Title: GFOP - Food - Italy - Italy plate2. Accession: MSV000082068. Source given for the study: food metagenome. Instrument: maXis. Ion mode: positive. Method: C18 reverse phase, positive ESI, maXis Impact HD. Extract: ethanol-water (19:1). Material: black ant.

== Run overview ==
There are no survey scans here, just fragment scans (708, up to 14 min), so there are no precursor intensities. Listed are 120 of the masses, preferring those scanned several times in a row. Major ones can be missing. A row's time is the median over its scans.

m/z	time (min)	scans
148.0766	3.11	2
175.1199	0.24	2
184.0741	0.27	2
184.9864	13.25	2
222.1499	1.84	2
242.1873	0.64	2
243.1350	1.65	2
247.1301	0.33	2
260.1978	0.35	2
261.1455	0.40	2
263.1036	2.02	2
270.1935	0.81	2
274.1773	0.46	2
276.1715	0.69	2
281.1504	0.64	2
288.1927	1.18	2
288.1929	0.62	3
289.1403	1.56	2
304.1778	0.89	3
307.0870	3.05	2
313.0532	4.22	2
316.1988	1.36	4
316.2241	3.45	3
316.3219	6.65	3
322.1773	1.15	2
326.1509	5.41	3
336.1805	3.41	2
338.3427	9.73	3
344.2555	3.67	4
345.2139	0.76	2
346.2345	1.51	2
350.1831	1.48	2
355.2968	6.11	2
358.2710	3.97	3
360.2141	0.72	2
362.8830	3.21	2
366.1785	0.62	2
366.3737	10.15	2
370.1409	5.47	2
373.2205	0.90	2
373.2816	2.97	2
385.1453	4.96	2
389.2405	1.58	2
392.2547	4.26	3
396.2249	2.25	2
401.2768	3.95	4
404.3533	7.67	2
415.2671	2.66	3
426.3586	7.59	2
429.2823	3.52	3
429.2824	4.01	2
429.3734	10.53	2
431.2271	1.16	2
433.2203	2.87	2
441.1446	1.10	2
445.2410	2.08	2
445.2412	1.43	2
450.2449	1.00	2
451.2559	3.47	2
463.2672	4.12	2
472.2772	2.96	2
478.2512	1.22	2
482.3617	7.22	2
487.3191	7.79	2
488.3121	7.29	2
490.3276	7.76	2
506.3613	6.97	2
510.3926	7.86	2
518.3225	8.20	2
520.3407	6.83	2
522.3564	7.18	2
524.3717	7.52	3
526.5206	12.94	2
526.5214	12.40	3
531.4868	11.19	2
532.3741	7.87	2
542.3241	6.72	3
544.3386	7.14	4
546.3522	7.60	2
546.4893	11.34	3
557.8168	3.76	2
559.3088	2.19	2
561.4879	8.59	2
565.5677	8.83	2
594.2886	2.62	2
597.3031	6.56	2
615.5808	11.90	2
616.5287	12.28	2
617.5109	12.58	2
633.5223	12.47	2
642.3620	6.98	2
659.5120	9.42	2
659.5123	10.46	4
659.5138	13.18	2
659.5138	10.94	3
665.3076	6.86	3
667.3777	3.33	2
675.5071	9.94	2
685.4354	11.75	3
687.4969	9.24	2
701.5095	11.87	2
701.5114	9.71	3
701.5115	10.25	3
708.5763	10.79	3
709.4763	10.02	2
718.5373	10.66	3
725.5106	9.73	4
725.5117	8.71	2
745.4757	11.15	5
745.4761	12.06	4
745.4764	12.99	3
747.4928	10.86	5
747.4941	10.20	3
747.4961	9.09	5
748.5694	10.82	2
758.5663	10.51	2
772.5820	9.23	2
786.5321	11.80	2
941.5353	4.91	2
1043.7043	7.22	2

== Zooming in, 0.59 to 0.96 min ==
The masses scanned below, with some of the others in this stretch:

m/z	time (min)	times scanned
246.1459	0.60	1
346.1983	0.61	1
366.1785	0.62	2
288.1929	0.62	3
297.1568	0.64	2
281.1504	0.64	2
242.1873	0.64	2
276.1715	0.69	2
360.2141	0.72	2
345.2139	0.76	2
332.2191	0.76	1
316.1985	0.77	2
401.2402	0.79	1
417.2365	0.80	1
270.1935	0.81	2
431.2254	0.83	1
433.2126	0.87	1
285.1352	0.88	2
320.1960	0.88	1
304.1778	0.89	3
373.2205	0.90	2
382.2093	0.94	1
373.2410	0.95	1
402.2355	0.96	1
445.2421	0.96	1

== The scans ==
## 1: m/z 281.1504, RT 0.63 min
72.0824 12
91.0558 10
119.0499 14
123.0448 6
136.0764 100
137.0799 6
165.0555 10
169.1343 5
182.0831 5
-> Composition C14H21N2O4+; not identified further.
Peak formulas, by exact mass: 91.0558 = C7H7+; 119.0499 = C8H7O+; 123.0448 = C7H7O2+; 136.0764 = C8H10NO+; 165.0555 = C9H9O3+; 169.1343 = C9H17N2O+; 182.0831 = C9H12NO3+

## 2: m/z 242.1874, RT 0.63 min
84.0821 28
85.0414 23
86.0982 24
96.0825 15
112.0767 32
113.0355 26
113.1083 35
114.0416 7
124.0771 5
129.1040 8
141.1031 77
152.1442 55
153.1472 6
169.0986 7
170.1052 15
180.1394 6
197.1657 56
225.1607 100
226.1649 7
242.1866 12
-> Likely formula C12H23N3O2 ([M+H]+, ion C12H24N3O2+).
Peak formulas, by exact mass: 84.0821 = C5H10N+; 112.0767 = C6H10NO+; 113.0355 = C4H5N2O2+; 113.1083 = C6H13N2+; 124.0771 = C7H10NO+; 129.1040 = C6H13N2O+; 141.1031 = C7H13N2O+; 152.1442 = C10H18N+; 169.0986 = C8H13N2O2+; 180.1394 = C11H18NO+; 197.1657 = C11H21N2O+; 225.1607 = C12H21N2O2+; 242.1866 = C12H24N3O2+ precursor
Chance of each structure for C12H23N3O2 [M+H]+: 3-(4-aminobutyl)-6-(2-methylpropyl)piperazine-2,5-dione, CC(C)CC1NC(=O)C(CCCCN)NC1=O, p=0.25; 3-(4-aminobutyl)-6-[(2S)-butan-2-yl]piperazine-2,5-dione, CCC(C)C1NC(=O)C(CCCCN)NC1=O (in silico), p=0.06; none of these, p=0.69

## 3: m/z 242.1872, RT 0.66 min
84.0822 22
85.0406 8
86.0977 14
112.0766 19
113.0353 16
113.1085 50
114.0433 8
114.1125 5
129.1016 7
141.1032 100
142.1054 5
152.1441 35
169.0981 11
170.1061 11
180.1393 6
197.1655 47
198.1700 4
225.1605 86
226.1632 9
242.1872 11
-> Likely formula C12H23N3O2 ([M+H]+, ion C12H24N3O2+).
Peak formulas, by exact mass: 84.0822 = C5H10N+; 85.0406 = C3H5N2O+; 86.0977 = C5H12N+; 112.0766 = C6H10NO+; 113.0353 = C4H5N2O2+; 113.1085 = C6H13N2+; 141.1032 = C7H13N2O+; 152.1441 = C10H18N+; 169.0981 = C8H13N2O2+; 180.1393 = C11H18NO+; 197.1655 = C11H21N2O+; 225.1605 = C12H21N2O2+; 242.1872 = C12H24N3O2+ precursor
Chance of each structure for C12H23N3O2 [M+H]+: 3-(4-aminobutyl)-6-(2-methylpropyl)piperazine-2,5-dione, CC(C)CC1NC(=O)C(CCCCN)NC1=O, p=0.25; 3-(4-aminobutyl)-6-[(2S)-butan-2-yl]piperazine-2,5-dione, CCC(C)C1NC(=O)C(CCCCN)NC1=O (in silico), p=0.06; none of these, p=0.69

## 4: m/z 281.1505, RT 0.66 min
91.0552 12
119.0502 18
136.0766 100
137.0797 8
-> [M+H]+, C14H20N2O4, CC(C)C(NC(=O)C(N)Cc1ccc(O)cc1)C(=O)O, Tyrosyl-Valine [level 2] Regioisomers cannot be ruled out by MS2.
Peak formulas, by exact mass: 91.0552 = C7H7+ benzyl/tropylium; 119.0502 = C8H7O+; 136.0766 = C8H10NO+ tyrosine immonium

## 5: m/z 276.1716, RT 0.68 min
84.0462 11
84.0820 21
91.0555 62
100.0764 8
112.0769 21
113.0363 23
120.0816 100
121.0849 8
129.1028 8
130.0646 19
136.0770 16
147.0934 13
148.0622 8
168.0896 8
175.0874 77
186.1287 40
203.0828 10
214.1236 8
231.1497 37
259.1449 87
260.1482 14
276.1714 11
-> Composition C15H22N3O2+; not identified further.
Peak formulas, by exact mass: 84.0820 = C5H10N+; 91.0555 = C7H7+; 100.0764 = C5H10NO+; 112.0769 = C6H10NO+; 113.0363 = C4H5N2O2+; 120.0816 = C8H10N+; 129.1028 = C6H13N2O+; 136.0770 = C8H10NO+; 147.0934 = C9H11N2+; 175.0874 = C10H11N2O+; 186.1287 = C13H16N+; 203.0828 = C11H11N2O2+; 214.1236 = C14H16NO+; 231.1497 = C14H19N2O+; 259.1449 = C15H19N2O2+; 276.1714 = C15H22N3O2+ precursor
Chance of each structure for C15H21N3O2 [M+H]+: 3-(4-aminobutyl)-6-benzylpiperazine-2,5-dione, NCCCCC1NC(=O)C(Cc2ccccc2)NC1=O, p=0.41; none of these, p=0.59

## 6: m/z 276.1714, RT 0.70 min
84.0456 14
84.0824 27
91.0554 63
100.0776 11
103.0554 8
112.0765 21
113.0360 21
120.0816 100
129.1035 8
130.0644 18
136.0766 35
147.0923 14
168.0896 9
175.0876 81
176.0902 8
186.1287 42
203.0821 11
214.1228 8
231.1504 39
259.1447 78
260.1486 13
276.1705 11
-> Composition C15H22N3O2+; not identified further. Likely class: Carboxylic acids and derivatives.
Peak formulas, by exact mass: 84.0456 = C4H6NO+; 91.0554 = C7H7+; 103.0554 = C8H7+; 112.0765 = C6H10NO+; 113.0360 = C4H5N2O2+; 120.0816 = C8H10N+; 129.1035 = C6H13N2O+; 136.0766 = C8H10NO+; 147.0923 = C9H11N2+; 175.0876 = C10H11N2O+; 186.1287 = C13H16N+; 203.0821 = C11H11N2O2+; 231.1504 = C14H19N2O+; 259.1447 = C15H19N2O2+; 276.1705 = C15H22N3O2+ precursor
Chance of each structure for C15H21N3O2 [M+H]+: 3-(4-aminobutyl)-6-benzylpiperazine-2,5-dione, NCCCCC1NC(=O)C(Cc2ccccc2)NC1=O, p=0.41; none of these, p=0.59

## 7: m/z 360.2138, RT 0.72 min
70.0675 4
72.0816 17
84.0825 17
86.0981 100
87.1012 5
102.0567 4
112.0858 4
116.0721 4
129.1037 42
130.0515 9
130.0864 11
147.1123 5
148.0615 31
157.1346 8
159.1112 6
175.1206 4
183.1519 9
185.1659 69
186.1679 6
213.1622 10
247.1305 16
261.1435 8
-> Composition C16H30N3O6+; not identified further.
Peak formulas, by exact mass: 72.0816 = C4H10N+; 102.0567 = C4H8NO2+; 116.0721 = C5H10NO2+; 129.1037 = C6H13N2O+; 130.0515 = C5H8NO3+; 130.0864 = C6H12NO2+; 148.0615 = C5H10NO4+; 157.1346 = C8H17N2O+; 185.1659 = C10H21N2O+; 213.1622 = C11H21N2O2+; 247.1305 = C10H19N2O5+

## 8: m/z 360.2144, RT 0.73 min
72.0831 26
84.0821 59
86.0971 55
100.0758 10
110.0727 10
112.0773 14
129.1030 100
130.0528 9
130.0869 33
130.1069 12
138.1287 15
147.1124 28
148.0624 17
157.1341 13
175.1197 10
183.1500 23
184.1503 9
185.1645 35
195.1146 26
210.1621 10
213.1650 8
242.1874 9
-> Likely formula C16H29N3O6 ([M+H]+, ion C16H30N3O6+).
Peak formulas, by exact mass: 84.0821 = C5H10N+; 86.0971 = C5H12N+; 100.0758 = C5H10NO+; 110.0727 = C5H8N3+; 112.0773 = C6H10NO+; 129.1030 = C6H13N2O+; 130.0869 = C6H12NO2+; 138.1287 = C9H16N+; 148.0624 = C5H10NO4+; 157.1341 = C8H17N2O+; 183.1500 = C10H19N2O+; 195.1146 = C10H15N2O2+; 210.1621 = C11H20N3O+; 242.1874 = C12H24N3O2+

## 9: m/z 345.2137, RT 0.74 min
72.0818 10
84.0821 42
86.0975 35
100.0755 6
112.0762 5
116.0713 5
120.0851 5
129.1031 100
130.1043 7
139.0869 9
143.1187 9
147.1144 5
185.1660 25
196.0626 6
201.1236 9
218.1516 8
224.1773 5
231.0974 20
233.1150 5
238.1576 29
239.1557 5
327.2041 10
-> Likely formula C15H28N4O5 ([M+H]+, ion C15H29N4O5+).
Peak formulas, by exact mass: 72.0818 = C4H10N+; 84.0821 = C5H10N+; 86.0975 = C5H12N+; 100.0755 = C5H10NO+; 112.0762 = C6H10NO+; 116.0713 = C5H10NO2+; 129.1031 = C6H13N2O+; 139.0869 = C7H11N2O+; 143.1187 = C7H15N2O+; 147.1144 = C6H15N2O2+; 185.1660 = C10H21N2O+; 218.1516 = C9H20N3O3+; 224.1773 = C12H22N3O+; 233.1150 = C9H17N2O5+; 238.1576 = C12H20N3O2+; 327.2041 = C15H27N4O4+

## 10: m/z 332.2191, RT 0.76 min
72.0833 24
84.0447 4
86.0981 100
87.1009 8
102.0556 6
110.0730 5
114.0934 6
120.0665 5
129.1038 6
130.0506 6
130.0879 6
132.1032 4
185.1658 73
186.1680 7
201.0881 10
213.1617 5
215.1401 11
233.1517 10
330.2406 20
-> Likely formula C15H29N3O5 ([M+H]+, ion C15H30N3O5+). Much of the strong signal is not assigned to this ion.

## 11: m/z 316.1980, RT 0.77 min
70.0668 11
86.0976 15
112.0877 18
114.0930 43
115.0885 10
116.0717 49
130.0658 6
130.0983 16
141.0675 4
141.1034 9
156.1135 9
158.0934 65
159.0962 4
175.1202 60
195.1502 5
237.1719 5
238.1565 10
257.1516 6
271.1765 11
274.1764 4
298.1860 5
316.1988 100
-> Level 3: related to the [M+H]+ ion of isoleucylarginine, CCC(C)C(N)C(=O)NC(CCCN=C(N)N)C(=O)O, with +CO (+27.9949 Da). (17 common, 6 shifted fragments) Likely C13H25N5O4, observed as [M+H]+. The link is tentative.
Peak formulas, by exact mass: 86.0976 = C5H12N+; 112.0877 = C5H10N3+; 114.0930 = C6H12NO+; 116.0717 = C5H10NO2+; 130.0983 = C5H12N3O+; 141.0675 = C6H9N2O2+; 141.1034 = C7H13N2O+; 156.1135 = C7H14N3O+; 158.0934 = C6H12N3O2+; 175.1202 = C6H15N4O2+; 316.1988 = C13H26N5O4+ precursor

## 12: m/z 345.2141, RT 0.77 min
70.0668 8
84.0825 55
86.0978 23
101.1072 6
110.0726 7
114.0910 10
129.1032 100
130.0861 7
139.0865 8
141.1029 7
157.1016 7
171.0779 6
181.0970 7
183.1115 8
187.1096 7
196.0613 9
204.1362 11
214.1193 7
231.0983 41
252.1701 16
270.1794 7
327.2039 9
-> Ion formula probably C15H29N4O5+.
Peak formulas, by exact mass: 86.0978 = C5H12N+; 101.1072 = C5H13N2+; 110.0726 = C5H8N3+; 129.1032 = C6H13N2O+; 141.1029 = C7H13N2O+; 157.1016 = C12H13+; 171.0779 = C7H11N2O3+; 187.1096 = C8H15N2O3+; 204.1362 = C8H18N3O3+; 214.1193 = C9H16N3O3+; 231.0983 = C9H15N2O5+; 327.2039 = C15H27N4O4+

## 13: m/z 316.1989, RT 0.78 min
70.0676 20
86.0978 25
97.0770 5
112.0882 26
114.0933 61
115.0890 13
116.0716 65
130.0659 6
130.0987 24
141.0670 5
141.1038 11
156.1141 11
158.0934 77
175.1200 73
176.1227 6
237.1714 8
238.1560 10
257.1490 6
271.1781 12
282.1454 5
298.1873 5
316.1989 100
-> Level 3: related to the [M+H]+ ion of Valylarginine, CC(C)C(N)C(=O)NC(CCCN=C(N)N)C(=O)O, with +C2H2O (+42.0106 Da). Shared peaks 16, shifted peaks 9. Ion C13H26N5O4+, neutral C13H25N5O4. The formula is firmer than the structure.
Peak formulas, by exact mass: 86.0978 = C5H12N+; 112.0882 = C5H10N3+; 116.0716 = C5H10NO2+; 130.0659 = C9H8N+; 130.0987 = C5H12N3O+; 156.1141 = C7H14N3O+; 158.0934 = C6H12N3O2+; 175.1200 = C6H15N4O2+; 316.1989 = C13H26N5O4+ precursor

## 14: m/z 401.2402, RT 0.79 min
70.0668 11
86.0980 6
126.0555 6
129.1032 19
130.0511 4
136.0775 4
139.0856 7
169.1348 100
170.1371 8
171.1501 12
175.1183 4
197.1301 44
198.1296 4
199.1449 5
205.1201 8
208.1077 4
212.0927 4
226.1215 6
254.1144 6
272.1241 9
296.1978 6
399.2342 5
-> Likely formula C18H32N4O6 ([M+H]+, ion C18H33N4O6+). Likely class: Polypeptides.
Peak formulas, by exact mass: 86.0980 = C5H12N+; 126.0555 = C6H8NO2+; 129.1032 = C6H13N2O+; 130.0511 = C5H8NO3+; 136.0775 = C8H10NO+; 169.1348 = C9H17N2O+; 171.1501 = C9H19N2O+; 197.1301 = C10H17N2O2+; 198.1296 = C14H16N+; 199.1449 = C10H19N2O2+; 205.1201 = C8H17N2O4+; 212.0927 = C10H14NO4+; 254.1144 = C11H16N3O4+; 296.1978 = C15H26N3O3+
Chance of each structure for C18H32N4O6 [M+H]+: CC(C)C(NC(=O)C1CCCN1)C(=O)NC(C(=O)NC(CO)C(=O)O)C(C)C (in silico), p=0.09; CC(C)C(NC(=O)C(CO)NC(=O)C(NC(=O)C1CCCN1)C(C)C)C(=O)O (in silico), p=0.03; none of these, p=0.88

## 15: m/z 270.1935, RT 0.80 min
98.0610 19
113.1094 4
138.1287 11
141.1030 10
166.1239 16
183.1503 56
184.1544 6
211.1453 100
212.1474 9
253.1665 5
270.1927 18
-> Likely formula C12H23N5O2 ([M+H]+, ion C12H24N5O2+).
Peak formulas, by exact mass: 98.0610 = C5H8NO+; 138.1287 = C9H16N+; 141.1030 = C7H13N2O+; 166.1239 = C10H16NO+; 183.1503 = C10H19N2O+; 211.1453 = C11H19N2O2+; 253.1665 = C12H21N4O2+; 270.1927 = C12H24N5O2+ precursor
Chance of each structure for C12H23N5O2 [M+H]+: cyclo(L-Leu-Arg), CC(C)CC1NC(=O)C(CCCNC(=N)N)NC1=O, p=0.44; CCC(C)C1NC(=O)C(CCCNC(=N)N)NC1=O (in silico), p=0.07; none of these, p=0.49

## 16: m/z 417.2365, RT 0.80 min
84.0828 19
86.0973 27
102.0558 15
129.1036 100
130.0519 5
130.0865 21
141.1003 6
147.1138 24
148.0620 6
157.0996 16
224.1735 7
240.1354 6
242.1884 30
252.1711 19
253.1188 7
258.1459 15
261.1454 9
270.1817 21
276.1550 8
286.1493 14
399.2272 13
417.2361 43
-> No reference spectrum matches. No confident formula. Losses from the precursor: H2O to 399.2272. By mass alone: 147.1138 C6H15N2O2+, 129.1036 C6H13N2O+, 102.0558 C4H8NO2+, 86.0973 C5H12N+.

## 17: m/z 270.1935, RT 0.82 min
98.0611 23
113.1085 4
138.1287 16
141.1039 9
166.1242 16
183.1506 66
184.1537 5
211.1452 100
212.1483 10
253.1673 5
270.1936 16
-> Likely formula C12H23N5O2 ([M+H]+, ion C12H24N5O2+).
Peak formulas, by exact mass: 98.0611 = C5H8NO+; 113.1085 = C6H13N2+; 138.1287 = C9H16N+; 141.1039 = C7H13N2O+; 166.1242 = C10H16NO+; 183.1506 = C10H19N2O+; 211.1452 = C11H19N2O2+; 253.1673 = C12H21N4O2+; 270.1936 = C12H24N5O2+ precursor
Chance of each structure for C12H23N5O2 [M+H]+: cyclo(L-Leu-Arg), CC(C)CC1NC(=O)C(CCCNC(=N)N)NC1=O, p=0.44; CCC(C)C1NC(=O)C(CCCNC(=N)N)NC1=O (in silico), p=0.07; none of these, p=0.49

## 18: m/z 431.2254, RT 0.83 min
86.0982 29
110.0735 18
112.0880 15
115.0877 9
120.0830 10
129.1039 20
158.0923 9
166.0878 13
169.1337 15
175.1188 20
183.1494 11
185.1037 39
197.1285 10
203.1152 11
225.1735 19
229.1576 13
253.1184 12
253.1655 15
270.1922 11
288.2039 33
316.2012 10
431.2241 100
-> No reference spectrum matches. No confident formula. By mass alone: 129.1039 C6H13N2O+, 115.0877 C5H11N2O+.

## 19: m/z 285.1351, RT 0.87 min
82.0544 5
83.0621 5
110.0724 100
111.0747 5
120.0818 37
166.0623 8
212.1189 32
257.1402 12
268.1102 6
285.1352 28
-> Composition C15H17N4O2+; not identified further. Likely class: Carboxylic acids and derivatives.
Peak formulas, by exact mass: 110.0724 = C5H8N3+; 120.0818 = C8H10N+; 166.0623 = C7H8N3O2+; 212.1189 = C13H14N3+; 257.1402 = C14H17N4O+; 268.1102 = C15H14N3O2+; 285.1352 = C15H17N4O2+ precursor
Chance of each structure: CYCLO(-HIS-PHE), O=C1NC(Cc2cnc[nH]2)C(=O)NC1Cc1ccccc1 as [M+H]+, p=0.49; Phe-his, NC(Cc1ccccc1)C(=O)NC(Cc1cnc[nH]1)C(=O)O as [M+H-H2O]+, p=0.14; none of these, p=0.37

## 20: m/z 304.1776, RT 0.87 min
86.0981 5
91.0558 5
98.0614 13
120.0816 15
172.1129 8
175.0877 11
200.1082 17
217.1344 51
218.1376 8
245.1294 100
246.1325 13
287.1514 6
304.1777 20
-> Likely N=C(N)NCCCC1NC(=O)C(Cc2ccccc2)NC1=O or a close isomer (C15H21N5O2, [M+H]+).
Peak formulas, by exact mass: 91.0558 = C7H7+; 98.0614 = C5H8NO+; 120.0816 = C8H10N+; 172.1129 = C12H14N+; 175.0877 = C10H11N2O+; 200.1082 = C13H14NO+; 217.1344 = C13H17N2O+; 245.1294 = C14H17N2O2+; 287.1514 = C15H19N4O2+; 304.1777 = C15H22N5O2+ precursor

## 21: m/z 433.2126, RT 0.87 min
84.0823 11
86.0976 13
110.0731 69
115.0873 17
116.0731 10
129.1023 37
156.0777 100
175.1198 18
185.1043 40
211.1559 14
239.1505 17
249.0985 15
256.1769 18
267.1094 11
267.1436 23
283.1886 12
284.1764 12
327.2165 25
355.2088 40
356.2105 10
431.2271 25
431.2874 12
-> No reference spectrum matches. No confident formula. By mass alone: 156.0777 C6H10N3O2+, 115.0873 C5H11N2O+, 86.0976 C5H12N+.

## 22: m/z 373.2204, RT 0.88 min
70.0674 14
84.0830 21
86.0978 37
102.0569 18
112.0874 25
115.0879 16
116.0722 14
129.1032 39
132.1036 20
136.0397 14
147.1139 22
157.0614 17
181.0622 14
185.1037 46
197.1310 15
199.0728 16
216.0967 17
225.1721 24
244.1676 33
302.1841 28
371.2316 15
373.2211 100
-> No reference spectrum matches. Formula candidates: C15H29N6O5+ 0.13. By mass alone: 157.0614 C6H9N2O3+, 147.1139 C6H15N2O2+, 132.1036 C6H14NO2+, 129.1032 C6H13N2O+, 116.0722 C5H10NO2+, 115.0879 C5H11N2O+, 112.0874 C5H10N3+, 86.0978 C5H12N+.

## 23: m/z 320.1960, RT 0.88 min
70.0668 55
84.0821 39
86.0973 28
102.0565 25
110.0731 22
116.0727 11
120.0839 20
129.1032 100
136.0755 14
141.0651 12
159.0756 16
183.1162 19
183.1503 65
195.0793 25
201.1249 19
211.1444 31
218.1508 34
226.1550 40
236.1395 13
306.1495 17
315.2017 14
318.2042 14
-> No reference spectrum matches. No confident formula. By mass alone: 129.1032 C6H13N2O+, 102.0565 C4H8NO2+, 86.0973 C5H12N+, 84.0821 C5H10N+.

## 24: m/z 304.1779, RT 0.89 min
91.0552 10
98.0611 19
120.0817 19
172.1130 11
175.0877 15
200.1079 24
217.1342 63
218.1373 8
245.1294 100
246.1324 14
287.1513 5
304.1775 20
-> Likely N=C(N)NCCCC1NC(=O)C(Cc2ccccc2)NC1=O or a close isomer (C15H21N5O2, [M+H]+). Likely class: Carboxylic acids and derivatives.
Peak formulas, by exact mass: 91.0552 = C7H7+; 98.0611 = C5H8NO+; 120.0817 = C8H10N+; 172.1130 = C12H14N+; 175.0877 = C10H11N2O+; 200.1079 = C13H14NO+; 217.1342 = C13H17N2O+; 245.1294 = C14H17N2O2+; 287.1513 = C15H19N4O2+; 304.1775 = C15H22N5O2+ precursor

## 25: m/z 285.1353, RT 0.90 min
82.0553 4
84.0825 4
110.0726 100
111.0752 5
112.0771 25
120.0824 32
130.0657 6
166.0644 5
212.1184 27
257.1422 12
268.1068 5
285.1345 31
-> Composition C15H17N4O2+; not identified further. Likely class: Carboxylic acids and derivatives.
Peak formulas, by exact mass: 110.0726 = C5H8N3+; 120.0824 = C8H10N+; 130.0657 = C9H8N+; 257.1422 = C14H17N4O+; 285.1345 = C15H17N4O2+ precursor
Chance of each structure: CYCLO(-HIS-PHE), O=C1NC(Cc2cnc[nH]2)C(=O)NC1Cc1ccccc1 as [M+H]+, p=0.49; Phe-his, NC(Cc1ccccc1)C(=O)NC(Cc1cnc[nH]1)C(=O)O as [M+H-H2O]+, p=0.14; none of these, p=0.37

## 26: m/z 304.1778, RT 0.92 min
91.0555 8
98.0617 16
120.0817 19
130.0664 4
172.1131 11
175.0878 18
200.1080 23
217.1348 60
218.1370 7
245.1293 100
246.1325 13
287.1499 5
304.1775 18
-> Likely N=C(N)NCCCC1NC(=O)C(Cc2ccccc2)NC1=O or a close isomer (C15H21N5O2, [M+H]+).
Peak formulas, by exact mass: 91.0555 = C7H7+; 98.0617 = C5H8NO+; 120.0817 = C8H10N+; 130.0664 = C9H8N+; 172.1131 = C12H14N+; 175.0878 = C10H11N2O+; 200.1080 = C13H14NO+; 217.1348 = C13H17N2O+; 245.1293 = C14H17N2O2+; 304.1775 = C15H22N5O2+ precursor

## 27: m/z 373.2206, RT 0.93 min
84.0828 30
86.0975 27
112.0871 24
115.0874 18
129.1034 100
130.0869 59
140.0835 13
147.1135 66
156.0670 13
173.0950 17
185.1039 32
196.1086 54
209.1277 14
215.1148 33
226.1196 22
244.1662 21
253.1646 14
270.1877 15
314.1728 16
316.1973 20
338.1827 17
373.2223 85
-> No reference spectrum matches. No confident formula. By mass alone: 156.0670 C7H10NO3+, 147.1135 C6H15N2O2+, 129.1034 C6H13N2O+, 115.0874 C5H11N2O+, 112.0871 C5H10N3+, 86.0975 C5H12N+.

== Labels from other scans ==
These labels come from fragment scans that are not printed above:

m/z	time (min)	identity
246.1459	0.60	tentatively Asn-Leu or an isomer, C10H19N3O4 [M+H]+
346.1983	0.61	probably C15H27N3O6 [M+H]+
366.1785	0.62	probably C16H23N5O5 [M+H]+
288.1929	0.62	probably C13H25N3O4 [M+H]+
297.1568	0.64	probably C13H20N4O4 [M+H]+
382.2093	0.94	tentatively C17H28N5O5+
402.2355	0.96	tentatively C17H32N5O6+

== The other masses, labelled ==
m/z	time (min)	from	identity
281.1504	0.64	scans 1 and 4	putatively Tyrosyl-Valine, C14H20N2O4 [M+H]+
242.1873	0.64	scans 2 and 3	probably C12H23N3O2 [M+H]+
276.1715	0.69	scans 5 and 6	C15H22N3O2+
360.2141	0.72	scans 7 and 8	probably C16H29N3O6 [M+H]+
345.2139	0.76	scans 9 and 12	probably C15H28N4O5 [M+H]+
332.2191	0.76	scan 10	probably C15H29N3O5 [M+H]+ (the spectrum may be mixed)
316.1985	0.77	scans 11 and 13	probably C13H25N5O4 [M+H]+
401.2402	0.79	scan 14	probably C18H32N4O6 [M+H]+
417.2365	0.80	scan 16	unassigned
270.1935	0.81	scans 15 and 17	probably C12H23N5O2 [M+H]+
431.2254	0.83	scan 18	unassigned
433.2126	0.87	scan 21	unassigned
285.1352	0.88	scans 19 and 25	C15H17N4O2+
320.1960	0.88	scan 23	unassigned
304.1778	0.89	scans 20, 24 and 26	likely N=C(N)NCCCC1NC(=O)C(Cc2ccccc2)NC1=O or an isomer, C15H21N5O2 [M+H]+
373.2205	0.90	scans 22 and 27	unassigned
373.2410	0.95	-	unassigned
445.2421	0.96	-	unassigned